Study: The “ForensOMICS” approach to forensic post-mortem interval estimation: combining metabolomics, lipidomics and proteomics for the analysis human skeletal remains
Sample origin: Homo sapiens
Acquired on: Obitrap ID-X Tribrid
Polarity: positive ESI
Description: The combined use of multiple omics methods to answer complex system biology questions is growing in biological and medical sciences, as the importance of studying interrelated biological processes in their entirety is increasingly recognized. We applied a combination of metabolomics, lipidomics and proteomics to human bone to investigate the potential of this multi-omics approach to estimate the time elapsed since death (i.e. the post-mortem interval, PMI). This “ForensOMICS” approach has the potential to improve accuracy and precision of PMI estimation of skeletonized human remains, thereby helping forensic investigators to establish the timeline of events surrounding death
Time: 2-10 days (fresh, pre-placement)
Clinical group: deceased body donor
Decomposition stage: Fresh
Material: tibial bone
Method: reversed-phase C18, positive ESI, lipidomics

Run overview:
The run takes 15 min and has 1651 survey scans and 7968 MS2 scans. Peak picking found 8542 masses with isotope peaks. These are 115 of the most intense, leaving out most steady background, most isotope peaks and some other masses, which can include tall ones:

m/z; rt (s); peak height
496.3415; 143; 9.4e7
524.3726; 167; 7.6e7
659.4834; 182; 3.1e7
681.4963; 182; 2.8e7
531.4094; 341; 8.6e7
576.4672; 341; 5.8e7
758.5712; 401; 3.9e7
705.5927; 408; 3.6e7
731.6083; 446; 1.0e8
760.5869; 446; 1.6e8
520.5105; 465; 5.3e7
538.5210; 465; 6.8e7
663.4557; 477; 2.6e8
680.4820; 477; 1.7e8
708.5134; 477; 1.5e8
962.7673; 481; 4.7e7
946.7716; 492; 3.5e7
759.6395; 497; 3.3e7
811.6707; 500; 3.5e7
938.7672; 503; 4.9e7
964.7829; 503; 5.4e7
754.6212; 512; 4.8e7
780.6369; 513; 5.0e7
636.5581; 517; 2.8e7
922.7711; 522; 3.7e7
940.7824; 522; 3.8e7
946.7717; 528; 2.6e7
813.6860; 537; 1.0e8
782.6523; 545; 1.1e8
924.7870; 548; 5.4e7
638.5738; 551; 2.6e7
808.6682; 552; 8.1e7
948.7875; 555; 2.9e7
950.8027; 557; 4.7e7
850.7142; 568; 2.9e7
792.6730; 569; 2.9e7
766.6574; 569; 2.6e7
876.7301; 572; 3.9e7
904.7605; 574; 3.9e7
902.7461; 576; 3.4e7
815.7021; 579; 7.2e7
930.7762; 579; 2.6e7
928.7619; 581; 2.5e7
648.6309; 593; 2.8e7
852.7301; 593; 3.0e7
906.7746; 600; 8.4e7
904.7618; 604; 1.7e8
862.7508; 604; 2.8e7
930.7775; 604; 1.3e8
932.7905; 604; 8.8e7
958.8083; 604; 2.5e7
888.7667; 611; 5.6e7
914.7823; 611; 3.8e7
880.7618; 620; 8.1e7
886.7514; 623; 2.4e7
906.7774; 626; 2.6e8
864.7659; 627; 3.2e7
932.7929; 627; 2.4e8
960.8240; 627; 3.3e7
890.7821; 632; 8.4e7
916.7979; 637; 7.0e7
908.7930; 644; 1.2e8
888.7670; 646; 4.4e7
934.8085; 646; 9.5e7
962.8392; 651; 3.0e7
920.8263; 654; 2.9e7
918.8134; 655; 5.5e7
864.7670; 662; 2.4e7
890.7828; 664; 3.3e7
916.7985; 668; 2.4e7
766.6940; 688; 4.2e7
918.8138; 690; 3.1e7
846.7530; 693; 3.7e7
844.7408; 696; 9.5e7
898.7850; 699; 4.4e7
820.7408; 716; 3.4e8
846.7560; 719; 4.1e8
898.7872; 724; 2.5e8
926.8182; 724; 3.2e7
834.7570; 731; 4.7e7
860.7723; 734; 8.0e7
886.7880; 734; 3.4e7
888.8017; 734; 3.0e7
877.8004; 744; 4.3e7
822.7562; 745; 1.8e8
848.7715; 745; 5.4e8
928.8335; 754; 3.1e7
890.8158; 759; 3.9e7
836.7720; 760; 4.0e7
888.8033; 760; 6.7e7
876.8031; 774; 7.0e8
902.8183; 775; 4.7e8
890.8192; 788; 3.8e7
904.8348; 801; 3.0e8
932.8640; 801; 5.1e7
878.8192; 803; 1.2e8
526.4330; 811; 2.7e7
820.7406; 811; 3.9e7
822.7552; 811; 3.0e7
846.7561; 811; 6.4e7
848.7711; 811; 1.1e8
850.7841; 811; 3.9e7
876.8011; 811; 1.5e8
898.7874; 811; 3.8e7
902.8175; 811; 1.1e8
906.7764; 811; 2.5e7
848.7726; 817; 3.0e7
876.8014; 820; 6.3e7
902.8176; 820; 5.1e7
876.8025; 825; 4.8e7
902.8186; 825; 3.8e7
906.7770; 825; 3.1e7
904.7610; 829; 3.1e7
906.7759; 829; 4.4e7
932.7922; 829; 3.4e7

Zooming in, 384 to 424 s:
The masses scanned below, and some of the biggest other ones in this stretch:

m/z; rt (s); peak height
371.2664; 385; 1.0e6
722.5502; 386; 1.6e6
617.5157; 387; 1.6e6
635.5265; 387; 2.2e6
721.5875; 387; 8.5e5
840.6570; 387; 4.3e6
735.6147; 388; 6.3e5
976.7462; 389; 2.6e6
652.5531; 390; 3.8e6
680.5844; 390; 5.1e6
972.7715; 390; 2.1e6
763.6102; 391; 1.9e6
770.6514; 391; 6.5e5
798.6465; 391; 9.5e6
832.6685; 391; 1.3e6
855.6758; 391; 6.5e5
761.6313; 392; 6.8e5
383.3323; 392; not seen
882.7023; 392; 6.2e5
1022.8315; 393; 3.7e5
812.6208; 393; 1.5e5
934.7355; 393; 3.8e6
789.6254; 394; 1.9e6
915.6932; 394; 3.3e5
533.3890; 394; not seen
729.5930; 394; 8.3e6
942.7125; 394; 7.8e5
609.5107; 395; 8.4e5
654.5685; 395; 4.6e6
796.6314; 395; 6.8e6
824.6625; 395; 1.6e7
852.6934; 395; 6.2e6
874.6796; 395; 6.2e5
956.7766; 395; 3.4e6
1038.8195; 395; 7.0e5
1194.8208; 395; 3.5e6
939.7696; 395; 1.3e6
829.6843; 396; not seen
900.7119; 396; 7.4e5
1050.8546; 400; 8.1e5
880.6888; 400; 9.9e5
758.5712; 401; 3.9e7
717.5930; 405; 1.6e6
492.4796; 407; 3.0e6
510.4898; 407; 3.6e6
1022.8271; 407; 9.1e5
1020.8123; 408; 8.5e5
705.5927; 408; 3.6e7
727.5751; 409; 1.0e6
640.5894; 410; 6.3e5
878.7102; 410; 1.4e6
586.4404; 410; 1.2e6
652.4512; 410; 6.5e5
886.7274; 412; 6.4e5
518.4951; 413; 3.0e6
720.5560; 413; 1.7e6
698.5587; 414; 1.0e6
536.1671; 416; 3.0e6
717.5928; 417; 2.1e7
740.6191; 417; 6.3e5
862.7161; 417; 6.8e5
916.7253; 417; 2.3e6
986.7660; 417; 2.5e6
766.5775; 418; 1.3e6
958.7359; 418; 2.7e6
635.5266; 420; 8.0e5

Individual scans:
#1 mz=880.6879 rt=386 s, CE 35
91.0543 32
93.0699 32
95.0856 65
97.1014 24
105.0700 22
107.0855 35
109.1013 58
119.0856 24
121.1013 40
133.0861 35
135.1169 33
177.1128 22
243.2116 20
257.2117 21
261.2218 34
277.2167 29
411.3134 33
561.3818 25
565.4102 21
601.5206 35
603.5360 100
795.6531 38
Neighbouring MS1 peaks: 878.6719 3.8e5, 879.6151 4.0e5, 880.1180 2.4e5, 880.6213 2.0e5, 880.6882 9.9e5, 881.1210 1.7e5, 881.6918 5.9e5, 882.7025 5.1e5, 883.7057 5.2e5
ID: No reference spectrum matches. Formula: undetermined. Small ions: 133.0861 C6H13O3+, 119.0856 C9H11+, 109.1013 C8H13+, 107.0855 C8H11+, 105.0700 C8H9+, 97.1014 C7H13+, 95.0856 C7H11+, 93.0699 C7H9+, 91.0543 C7H7+.

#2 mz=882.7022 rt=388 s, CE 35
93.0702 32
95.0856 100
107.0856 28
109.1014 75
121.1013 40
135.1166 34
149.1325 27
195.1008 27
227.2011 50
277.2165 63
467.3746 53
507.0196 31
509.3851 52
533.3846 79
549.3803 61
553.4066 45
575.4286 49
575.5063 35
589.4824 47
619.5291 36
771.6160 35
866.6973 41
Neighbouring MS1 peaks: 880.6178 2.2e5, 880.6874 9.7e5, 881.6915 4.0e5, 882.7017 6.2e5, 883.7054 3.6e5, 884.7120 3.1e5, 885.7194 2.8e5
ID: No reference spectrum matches. Formula: undetermined. Small ions: 149.1325 C11H17+, 109.1014 C8H13+, 107.0856 C8H11+, 95.0856 C7H11+, 93.0702 C7H9+.

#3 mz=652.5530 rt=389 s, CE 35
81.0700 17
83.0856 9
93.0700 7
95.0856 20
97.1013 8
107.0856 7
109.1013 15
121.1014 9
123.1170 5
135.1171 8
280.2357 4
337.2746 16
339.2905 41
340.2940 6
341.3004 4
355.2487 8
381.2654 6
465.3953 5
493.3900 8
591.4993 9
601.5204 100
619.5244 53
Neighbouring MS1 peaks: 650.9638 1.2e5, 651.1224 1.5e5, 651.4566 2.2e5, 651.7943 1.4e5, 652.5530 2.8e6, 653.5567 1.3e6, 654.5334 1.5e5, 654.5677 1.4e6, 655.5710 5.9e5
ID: Composition C39H74NO6+; not identified further.

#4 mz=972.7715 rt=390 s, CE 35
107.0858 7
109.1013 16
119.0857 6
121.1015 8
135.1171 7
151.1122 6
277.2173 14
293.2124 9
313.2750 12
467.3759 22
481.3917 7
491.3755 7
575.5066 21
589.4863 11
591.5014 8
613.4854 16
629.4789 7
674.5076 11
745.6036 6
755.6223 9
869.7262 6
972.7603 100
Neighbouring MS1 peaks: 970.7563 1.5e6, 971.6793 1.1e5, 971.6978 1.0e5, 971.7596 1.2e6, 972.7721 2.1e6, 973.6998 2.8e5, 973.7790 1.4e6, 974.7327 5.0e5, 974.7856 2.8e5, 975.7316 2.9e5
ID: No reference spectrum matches. Formula: undetermined. Small ions: 151.1122 C10H15O+, 119.0857 C9H11+, 109.1013 C8H13+, 107.0858 C8H11+.

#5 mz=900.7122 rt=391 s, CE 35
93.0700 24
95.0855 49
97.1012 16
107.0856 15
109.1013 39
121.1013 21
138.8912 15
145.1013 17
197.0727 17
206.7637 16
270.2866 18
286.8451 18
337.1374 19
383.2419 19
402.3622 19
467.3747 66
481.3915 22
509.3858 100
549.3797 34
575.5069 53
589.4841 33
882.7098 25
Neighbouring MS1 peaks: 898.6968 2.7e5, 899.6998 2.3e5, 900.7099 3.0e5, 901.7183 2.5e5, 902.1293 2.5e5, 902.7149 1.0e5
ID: Ion formula probably C58H94NO6+. A better scan would help confirm this.
Annotated peaks:
  589.4841 = C37H65O5+
  575.5069 = C40H65NO+•
  549.3797 = C35H51NO4+•
  509.3858 = C30H53O6+
  481.3915 = C32H51NO2+•
  467.3747 = C28H51O5+
  383.2419 = C21H35O6+
  145.1013 = C11H13+
  109.1013 = C8H13+
  107.0856 = C8H11+
  97.1012 = C7H13+
  95.0855 = C7H11+
  93.0700 = C7H9+

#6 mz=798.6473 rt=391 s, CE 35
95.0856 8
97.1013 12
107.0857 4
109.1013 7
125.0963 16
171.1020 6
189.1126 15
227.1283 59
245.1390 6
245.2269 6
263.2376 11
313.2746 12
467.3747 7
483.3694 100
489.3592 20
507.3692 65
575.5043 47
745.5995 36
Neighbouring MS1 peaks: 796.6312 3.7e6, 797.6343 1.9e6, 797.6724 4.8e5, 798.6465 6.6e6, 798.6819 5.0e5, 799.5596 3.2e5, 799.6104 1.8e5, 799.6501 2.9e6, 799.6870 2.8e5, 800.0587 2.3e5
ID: Ion formula probably C46H88NO9+.
Annotated peaks:
  745.5995 = C46H81O7+
  575.5043 = C37H67O4+
  483.3694 = C28H51O6+
  467.3747 = C28H51O5+
  313.2746 = C19H37O3+
  263.2376 = C18H31O+
  245.2269 = C18H29+
  245.1390 = C12H21O5+
  227.1283 = C12H19O4+
  189.1126 = C9H17O4+
  171.1020 = C9H15O3+
  125.0963 = C8H13O+
  109.1013 = C8H13+
  107.0857 = C8H11+
  97.1013 = C7H13+
  95.0856 = C7H11+

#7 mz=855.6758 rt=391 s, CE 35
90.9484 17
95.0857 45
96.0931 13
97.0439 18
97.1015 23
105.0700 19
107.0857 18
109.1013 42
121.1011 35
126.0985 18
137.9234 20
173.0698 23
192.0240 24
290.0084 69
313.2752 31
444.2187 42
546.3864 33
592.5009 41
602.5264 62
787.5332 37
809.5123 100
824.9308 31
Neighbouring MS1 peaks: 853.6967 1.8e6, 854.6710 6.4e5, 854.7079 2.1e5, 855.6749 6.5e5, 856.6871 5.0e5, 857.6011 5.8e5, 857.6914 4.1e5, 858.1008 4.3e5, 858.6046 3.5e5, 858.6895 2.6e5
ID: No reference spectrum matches. Formula: undetermined. Small ions: 109.1013 C8H13+, 107.0857 C8H11+, 105.0700 C8H9+, 97.1015 C7H13+, 95.0857 C7H11+.

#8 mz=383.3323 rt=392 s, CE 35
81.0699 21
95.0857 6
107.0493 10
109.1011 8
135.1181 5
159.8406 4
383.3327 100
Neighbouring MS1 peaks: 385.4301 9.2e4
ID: Ion C27H43O+, likely [M+H]+ of C27H42O; structure open.
Ranked candidates for C27H42O [M+H]+:
  3,5-cholestadien-7-one, CC(C)CCCC(C)C1CCC2C3C(=O)C=C4C=CCCC4(C)C3CCC12C: 10%
  CC(C)CCCC(C)C1CCC2C3=CC=C4CC(=O)CCC4(C)C3CCC21C: 10%
  CC(C)CCCC(C)C1CCC2C3=CC(=O)C45CC4CCC5(C)C3CCC21C: 10%
  CC(C)CCCC(C)C1CCC2C3C(C=O)=C4C=CCCC4(C)C3CCC12C: 6%
  CC(C)CCCC(C)C1CCC2C3=CC(=O)C4CC=CCC4(C)C3CCC21C: 6%
  other: 58%
Annotated peaks:
  383.3327 = precursor
  109.1011 = C8H13+
  107.0493 = C7H7O+
  95.0857 = C7H11+
  81.0699 = C6H9+

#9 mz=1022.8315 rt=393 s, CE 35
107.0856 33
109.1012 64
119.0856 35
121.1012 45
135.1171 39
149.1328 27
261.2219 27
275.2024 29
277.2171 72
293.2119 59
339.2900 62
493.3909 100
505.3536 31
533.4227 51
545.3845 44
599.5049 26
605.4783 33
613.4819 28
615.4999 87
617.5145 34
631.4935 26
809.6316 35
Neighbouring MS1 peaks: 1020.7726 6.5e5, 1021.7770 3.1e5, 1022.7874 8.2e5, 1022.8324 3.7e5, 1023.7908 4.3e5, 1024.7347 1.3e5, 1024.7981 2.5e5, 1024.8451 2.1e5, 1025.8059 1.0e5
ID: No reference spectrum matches. Formula: undetermined. Small ions: 149.1328 C11H17+, 119.0856 C9H11+, 109.1012 C8H13+, 107.0856 C8H11+. The spectrum may be mixed.

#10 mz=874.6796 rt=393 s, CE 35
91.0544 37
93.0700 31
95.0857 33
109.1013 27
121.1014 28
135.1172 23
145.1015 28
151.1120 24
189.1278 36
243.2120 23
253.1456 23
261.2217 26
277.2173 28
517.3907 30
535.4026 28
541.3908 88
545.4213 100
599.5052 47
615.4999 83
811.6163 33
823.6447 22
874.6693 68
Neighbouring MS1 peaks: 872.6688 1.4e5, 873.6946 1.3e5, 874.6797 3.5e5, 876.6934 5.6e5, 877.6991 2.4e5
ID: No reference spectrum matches. Formula: undetermined. Small ions: 151.1120 C10H15O+, 145.1015 C11H13+, 109.1013 C8H13+, 95.0857 C7H11+, 93.0700 C7H9+, 91.0544 C7H7+.

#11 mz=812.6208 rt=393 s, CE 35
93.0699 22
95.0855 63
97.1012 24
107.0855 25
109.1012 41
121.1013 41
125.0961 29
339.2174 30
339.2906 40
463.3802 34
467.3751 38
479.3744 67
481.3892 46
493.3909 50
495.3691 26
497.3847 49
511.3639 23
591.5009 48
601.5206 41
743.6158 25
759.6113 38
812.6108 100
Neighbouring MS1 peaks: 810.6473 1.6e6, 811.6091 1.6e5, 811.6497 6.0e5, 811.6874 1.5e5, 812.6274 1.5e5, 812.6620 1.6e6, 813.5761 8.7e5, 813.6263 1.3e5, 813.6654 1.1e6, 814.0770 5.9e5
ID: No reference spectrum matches. Formula: undetermined. Small ions: 125.0961 C8H13O+, 109.1012 C8H13+, 107.0855 C8H11+, 97.1012 C7H13+, 95.0855 C7H11+, 93.0699 C7H9+. The spectrum may be mixed.

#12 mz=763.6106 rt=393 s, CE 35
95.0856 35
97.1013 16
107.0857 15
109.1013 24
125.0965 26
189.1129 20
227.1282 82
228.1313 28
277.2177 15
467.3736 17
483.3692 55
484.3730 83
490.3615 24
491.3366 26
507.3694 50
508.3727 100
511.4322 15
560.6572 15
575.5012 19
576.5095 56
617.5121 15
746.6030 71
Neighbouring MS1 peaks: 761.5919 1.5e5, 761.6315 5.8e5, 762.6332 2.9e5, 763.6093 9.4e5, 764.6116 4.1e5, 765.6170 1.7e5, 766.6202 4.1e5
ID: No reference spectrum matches. Formula: undetermined. Small ions: 125.0965 C8H13O+, 109.1013 C8H13+, 107.0857 C8H11+, 97.1013 C7H13+, 95.0856 C7H11+.

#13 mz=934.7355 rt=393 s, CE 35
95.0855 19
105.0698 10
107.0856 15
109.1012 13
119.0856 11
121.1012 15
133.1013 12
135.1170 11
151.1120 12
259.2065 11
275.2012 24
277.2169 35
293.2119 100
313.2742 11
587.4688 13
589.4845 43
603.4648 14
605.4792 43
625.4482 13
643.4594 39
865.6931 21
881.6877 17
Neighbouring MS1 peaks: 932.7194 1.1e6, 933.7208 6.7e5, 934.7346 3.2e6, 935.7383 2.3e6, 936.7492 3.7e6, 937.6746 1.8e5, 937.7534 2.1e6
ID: Ion formula probably C55H100NO10+.
Annotated peaks:
  881.6877 = C55H93O8+
  605.4792 = C37H65O6+
  603.4648 = C37H63O6+
  589.4845 = C37H65O5+
  587.4688 = C37H63O5+
  313.2742 = C19H37O3+
  293.2119 = C18H29O3+
  277.2169 = C18H29O2+
  275.2012 = C18H27O2+
  259.2065 = C18H27O+
  151.1120 = C10H15O+
  133.1013 = C10H13+
  119.0856 = C9H11+
  109.1012 = C8H13+
  107.0856 = C8H11+
  105.0698 = C8H9+
  95.0855 = C7H11+

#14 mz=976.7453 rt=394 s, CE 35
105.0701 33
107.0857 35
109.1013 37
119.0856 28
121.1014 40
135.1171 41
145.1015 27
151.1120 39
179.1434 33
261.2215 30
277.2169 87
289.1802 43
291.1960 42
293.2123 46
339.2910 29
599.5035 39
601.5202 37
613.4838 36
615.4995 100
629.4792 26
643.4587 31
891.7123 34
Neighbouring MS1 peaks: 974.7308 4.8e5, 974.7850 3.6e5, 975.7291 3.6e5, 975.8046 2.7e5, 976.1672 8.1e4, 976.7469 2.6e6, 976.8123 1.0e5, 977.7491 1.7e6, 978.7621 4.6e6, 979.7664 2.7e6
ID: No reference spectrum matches. Formula: undetermined. Small ions: 151.1120 C10H15O+, 145.1015 C11H13+, 119.0856 C9H11+, 109.1013 C8H13+, 107.0857 C8H11+, 105.0701 C8H9+.

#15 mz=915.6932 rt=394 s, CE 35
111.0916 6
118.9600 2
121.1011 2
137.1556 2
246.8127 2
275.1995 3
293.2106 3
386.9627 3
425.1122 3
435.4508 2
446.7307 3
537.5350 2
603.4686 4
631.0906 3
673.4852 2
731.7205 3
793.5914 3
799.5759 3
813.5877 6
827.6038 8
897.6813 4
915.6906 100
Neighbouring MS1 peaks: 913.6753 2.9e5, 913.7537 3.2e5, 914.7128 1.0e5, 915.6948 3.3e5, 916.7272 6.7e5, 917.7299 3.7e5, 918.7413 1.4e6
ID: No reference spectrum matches. Formula: undetermined. Precursor loses H2O to 897.6813. Small ions: 111.0916 C6H11N2+.

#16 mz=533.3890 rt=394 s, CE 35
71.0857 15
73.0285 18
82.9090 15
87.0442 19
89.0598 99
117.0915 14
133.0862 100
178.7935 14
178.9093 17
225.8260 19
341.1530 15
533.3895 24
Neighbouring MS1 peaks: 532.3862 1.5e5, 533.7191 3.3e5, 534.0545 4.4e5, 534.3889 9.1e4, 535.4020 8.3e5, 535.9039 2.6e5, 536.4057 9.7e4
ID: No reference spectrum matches. Candidate ion formulas, none certain: C29H57O6S+ 0.08. Small ions: 133.0862 C6H13O3+, 117.0915 C6H13O2+, 89.0598 C4H9O2+, 87.0442 C4H7O2+, 73.0285 C3H5O2+, 71.0857 C5H11+.

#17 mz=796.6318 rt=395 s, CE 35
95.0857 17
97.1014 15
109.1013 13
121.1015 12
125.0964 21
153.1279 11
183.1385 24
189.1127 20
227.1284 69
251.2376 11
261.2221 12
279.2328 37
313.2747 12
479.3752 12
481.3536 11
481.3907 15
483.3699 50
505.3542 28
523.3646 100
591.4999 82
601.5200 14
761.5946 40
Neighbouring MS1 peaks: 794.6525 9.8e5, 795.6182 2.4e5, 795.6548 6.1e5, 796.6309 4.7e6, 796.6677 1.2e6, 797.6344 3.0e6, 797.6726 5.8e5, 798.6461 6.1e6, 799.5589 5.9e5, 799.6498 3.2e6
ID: Ion formula probably C46H86NO9+.
Annotated peaks:
  761.5946 = C46H81O8+
  601.5200 = C39H69O4+
  591.4999 = C37H67O5+
  523.3646 = C30H51O7+
  483.3699 = C28H51O6+
  481.3907 = C29H53O5+
  481.3536 = C28H49O6+
  479.3752 = C29H51O5+
  313.2747 = C19H37O3+
  279.2328 = C18H31O2+
  261.2221 = C18H29O+
  251.2376 = C17H31O+
  227.1284 = C12H19O4+
  189.1127 = C9H17O4+
  183.1385 = C11H19O2+
  153.1279 = C10H17O+
  125.0964 = C8H13O+
  109.1013 = C8H13+
  97.1014 = C7H13+
  95.0857 = C7H11+

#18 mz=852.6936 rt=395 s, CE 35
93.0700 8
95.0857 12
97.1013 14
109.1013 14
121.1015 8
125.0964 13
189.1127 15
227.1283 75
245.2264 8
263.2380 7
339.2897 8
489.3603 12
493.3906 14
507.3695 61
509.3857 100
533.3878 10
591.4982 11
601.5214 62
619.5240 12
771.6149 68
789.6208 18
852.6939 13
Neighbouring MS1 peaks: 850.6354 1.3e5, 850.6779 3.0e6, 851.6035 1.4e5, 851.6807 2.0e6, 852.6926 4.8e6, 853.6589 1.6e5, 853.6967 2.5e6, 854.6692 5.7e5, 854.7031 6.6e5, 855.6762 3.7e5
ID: Ion formula probably C50H94NO9+.
Annotated peaks:
  852.6939 = precursor
  771.6149 = C48H83O7+
  601.5214 = C39H69O4+
  591.4982 = C37H67O5+
  509.3857 = C30H53O6+
  507.3695 = C30H51O6+
  493.3906 = C30H53O5+
  339.2897 = C21H39O3+
  263.2380 = C18H31O+
  245.2264 = C18H29+
  227.1283 = C12H19O4+
  189.1127 = C9H17O4+
  125.0964 = C8H13O+
  109.1013 = C8H13+
  97.1013 = C7H13+
  95.0857 = C7H11+
  93.0700 = C7H9+

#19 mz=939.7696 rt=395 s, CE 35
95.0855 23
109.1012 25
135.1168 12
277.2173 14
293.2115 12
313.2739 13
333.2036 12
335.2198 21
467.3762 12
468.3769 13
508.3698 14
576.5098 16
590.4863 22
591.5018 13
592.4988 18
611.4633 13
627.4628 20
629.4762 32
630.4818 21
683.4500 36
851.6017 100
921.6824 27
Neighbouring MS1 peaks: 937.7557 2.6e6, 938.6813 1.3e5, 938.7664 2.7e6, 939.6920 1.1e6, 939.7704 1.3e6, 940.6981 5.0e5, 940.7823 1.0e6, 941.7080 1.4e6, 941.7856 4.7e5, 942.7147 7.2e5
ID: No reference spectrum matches. Formula: undetermined. Small ions: 109.1012 C8H13+, 95.0855 C7H11+.

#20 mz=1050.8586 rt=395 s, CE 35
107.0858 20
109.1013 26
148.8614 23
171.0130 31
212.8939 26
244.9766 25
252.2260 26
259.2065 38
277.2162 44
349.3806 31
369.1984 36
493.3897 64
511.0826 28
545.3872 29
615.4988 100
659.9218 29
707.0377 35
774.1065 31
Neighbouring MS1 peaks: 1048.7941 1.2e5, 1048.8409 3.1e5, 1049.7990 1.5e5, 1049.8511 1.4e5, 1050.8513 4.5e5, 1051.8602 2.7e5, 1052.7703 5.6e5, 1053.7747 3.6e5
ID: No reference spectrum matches. Formula: undetermined. Small ions: 109.1013 C8H13+, 107.0858 C8H11+.

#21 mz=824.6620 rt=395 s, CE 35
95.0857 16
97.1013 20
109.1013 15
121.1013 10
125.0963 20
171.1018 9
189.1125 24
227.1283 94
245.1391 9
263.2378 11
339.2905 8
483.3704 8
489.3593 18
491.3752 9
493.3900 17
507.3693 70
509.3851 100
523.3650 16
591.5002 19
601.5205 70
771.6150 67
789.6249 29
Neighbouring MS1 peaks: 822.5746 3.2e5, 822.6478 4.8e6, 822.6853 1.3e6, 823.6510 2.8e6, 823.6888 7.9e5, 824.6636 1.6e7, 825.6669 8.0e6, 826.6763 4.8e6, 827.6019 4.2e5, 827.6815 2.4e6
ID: Ion formula probably C48H90NO9+.
Annotated peaks:
  789.6249 = C48H85O8+
  771.6150 = C48H83O7+
  601.5205 = C39H69O4+
  591.5002 = C37H67O5+
  523.3650 = C30H51O7+
  509.3851 = C30H53O6+
  507.3693 = C30H51O6+
  493.3900 = C30H53O5+
  491.3752 = C30H51O5+
  483.3704 = C28H51O6+
  339.2905 = C21H39O3+
  263.2378 = C18H31O+
  245.1391 = C12H21O5+
  227.1283 = C12H19O4+
  189.1125 = C9H17O4+
  171.1018 = C9H15O3+
  125.0963 = C8H13O+
  109.1013 = C8H13+
  97.1013 = C7H13+
  95.0857 = C7H11+

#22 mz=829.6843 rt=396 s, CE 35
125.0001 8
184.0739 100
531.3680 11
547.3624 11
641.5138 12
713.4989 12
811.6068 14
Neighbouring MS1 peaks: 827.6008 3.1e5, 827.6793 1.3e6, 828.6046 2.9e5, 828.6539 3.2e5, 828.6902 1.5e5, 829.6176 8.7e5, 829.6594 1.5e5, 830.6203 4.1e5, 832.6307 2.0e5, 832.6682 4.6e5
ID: Ion formula probably C47H94N2O7P+. A better scan would help confirm this.
Annotated peaks:
  184.0739 = C5H15NO4P+
  125.0001 = C2H6O4P+

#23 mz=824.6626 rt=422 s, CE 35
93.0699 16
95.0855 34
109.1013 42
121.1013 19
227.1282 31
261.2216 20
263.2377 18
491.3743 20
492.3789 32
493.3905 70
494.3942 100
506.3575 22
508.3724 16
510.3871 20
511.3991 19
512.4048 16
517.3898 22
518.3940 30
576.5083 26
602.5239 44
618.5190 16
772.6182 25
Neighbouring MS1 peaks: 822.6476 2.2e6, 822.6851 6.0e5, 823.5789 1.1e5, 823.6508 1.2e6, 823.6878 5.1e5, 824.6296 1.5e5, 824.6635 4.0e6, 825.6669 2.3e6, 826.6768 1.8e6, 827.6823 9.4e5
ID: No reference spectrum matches. Formula: undetermined. Small ions: 109.1013 C8H13+, 95.0855 C7H11+, 93.0699 C7H9+.

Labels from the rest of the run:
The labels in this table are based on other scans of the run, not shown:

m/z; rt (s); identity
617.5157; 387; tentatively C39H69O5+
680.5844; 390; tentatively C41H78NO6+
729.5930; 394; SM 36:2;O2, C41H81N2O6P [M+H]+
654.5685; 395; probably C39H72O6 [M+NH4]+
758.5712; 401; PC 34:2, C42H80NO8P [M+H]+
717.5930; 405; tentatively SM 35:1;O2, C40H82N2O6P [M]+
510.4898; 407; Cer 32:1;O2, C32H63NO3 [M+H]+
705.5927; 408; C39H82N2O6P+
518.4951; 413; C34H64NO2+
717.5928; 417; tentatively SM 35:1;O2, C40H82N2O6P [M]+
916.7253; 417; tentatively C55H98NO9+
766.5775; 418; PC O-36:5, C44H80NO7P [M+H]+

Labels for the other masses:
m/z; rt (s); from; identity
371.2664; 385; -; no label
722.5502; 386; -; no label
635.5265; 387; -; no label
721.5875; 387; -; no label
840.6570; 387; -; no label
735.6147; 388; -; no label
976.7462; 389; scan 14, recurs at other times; no label (perhaps background, or a peak's tail)
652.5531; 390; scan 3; probably C39H74NO6+
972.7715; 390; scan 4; no label
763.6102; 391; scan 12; no label
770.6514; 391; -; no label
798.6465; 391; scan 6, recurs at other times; tentatively C46H88NO9+ (perhaps background, or a peak's tail)
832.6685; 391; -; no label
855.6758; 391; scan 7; no label
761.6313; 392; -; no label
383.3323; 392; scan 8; probably C27H42O [M+H]+ (not in the survey scan, so doubtful)
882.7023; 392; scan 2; no label
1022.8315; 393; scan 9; no label
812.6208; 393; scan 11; no label
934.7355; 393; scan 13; tentatively C55H100NO10+
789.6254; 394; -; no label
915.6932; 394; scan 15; no label
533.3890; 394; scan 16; no label
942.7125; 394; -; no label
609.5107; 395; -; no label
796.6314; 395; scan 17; tentatively C46H86NO9+
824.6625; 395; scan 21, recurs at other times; tentatively C48H90NO9+ (perhaps background, or a peak's tail)
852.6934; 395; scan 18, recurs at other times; tentatively C50H94NO9+ (perhaps background, or a peak's tail)
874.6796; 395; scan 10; no label
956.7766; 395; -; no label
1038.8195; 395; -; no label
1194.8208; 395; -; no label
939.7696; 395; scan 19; no label
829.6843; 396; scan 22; tentatively C47H94N2O7P+ (not in the survey scan, so doubtful)
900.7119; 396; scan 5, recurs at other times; tentatively C58H94NO6+ (perhaps background, or a peak's tail)
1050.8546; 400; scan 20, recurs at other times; no label (perhaps background, or a peak's tail)
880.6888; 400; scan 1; no label
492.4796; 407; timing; probably [M+H-H2O]+ of the molecule that gives 510.4898 (Cer 32:1;O2)
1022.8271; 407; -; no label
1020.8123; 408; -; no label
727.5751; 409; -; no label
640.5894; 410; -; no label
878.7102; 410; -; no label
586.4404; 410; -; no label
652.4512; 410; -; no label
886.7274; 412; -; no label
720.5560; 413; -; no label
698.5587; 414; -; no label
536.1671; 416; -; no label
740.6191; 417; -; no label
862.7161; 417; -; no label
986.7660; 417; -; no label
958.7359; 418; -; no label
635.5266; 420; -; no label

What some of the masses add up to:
- At 407 s, 2 masses probably come from one molecule, Cer 32:1;O2 (C32H63NO3): 510.4898 [M+H]+ and 492.4796 [M+H-H2O]+.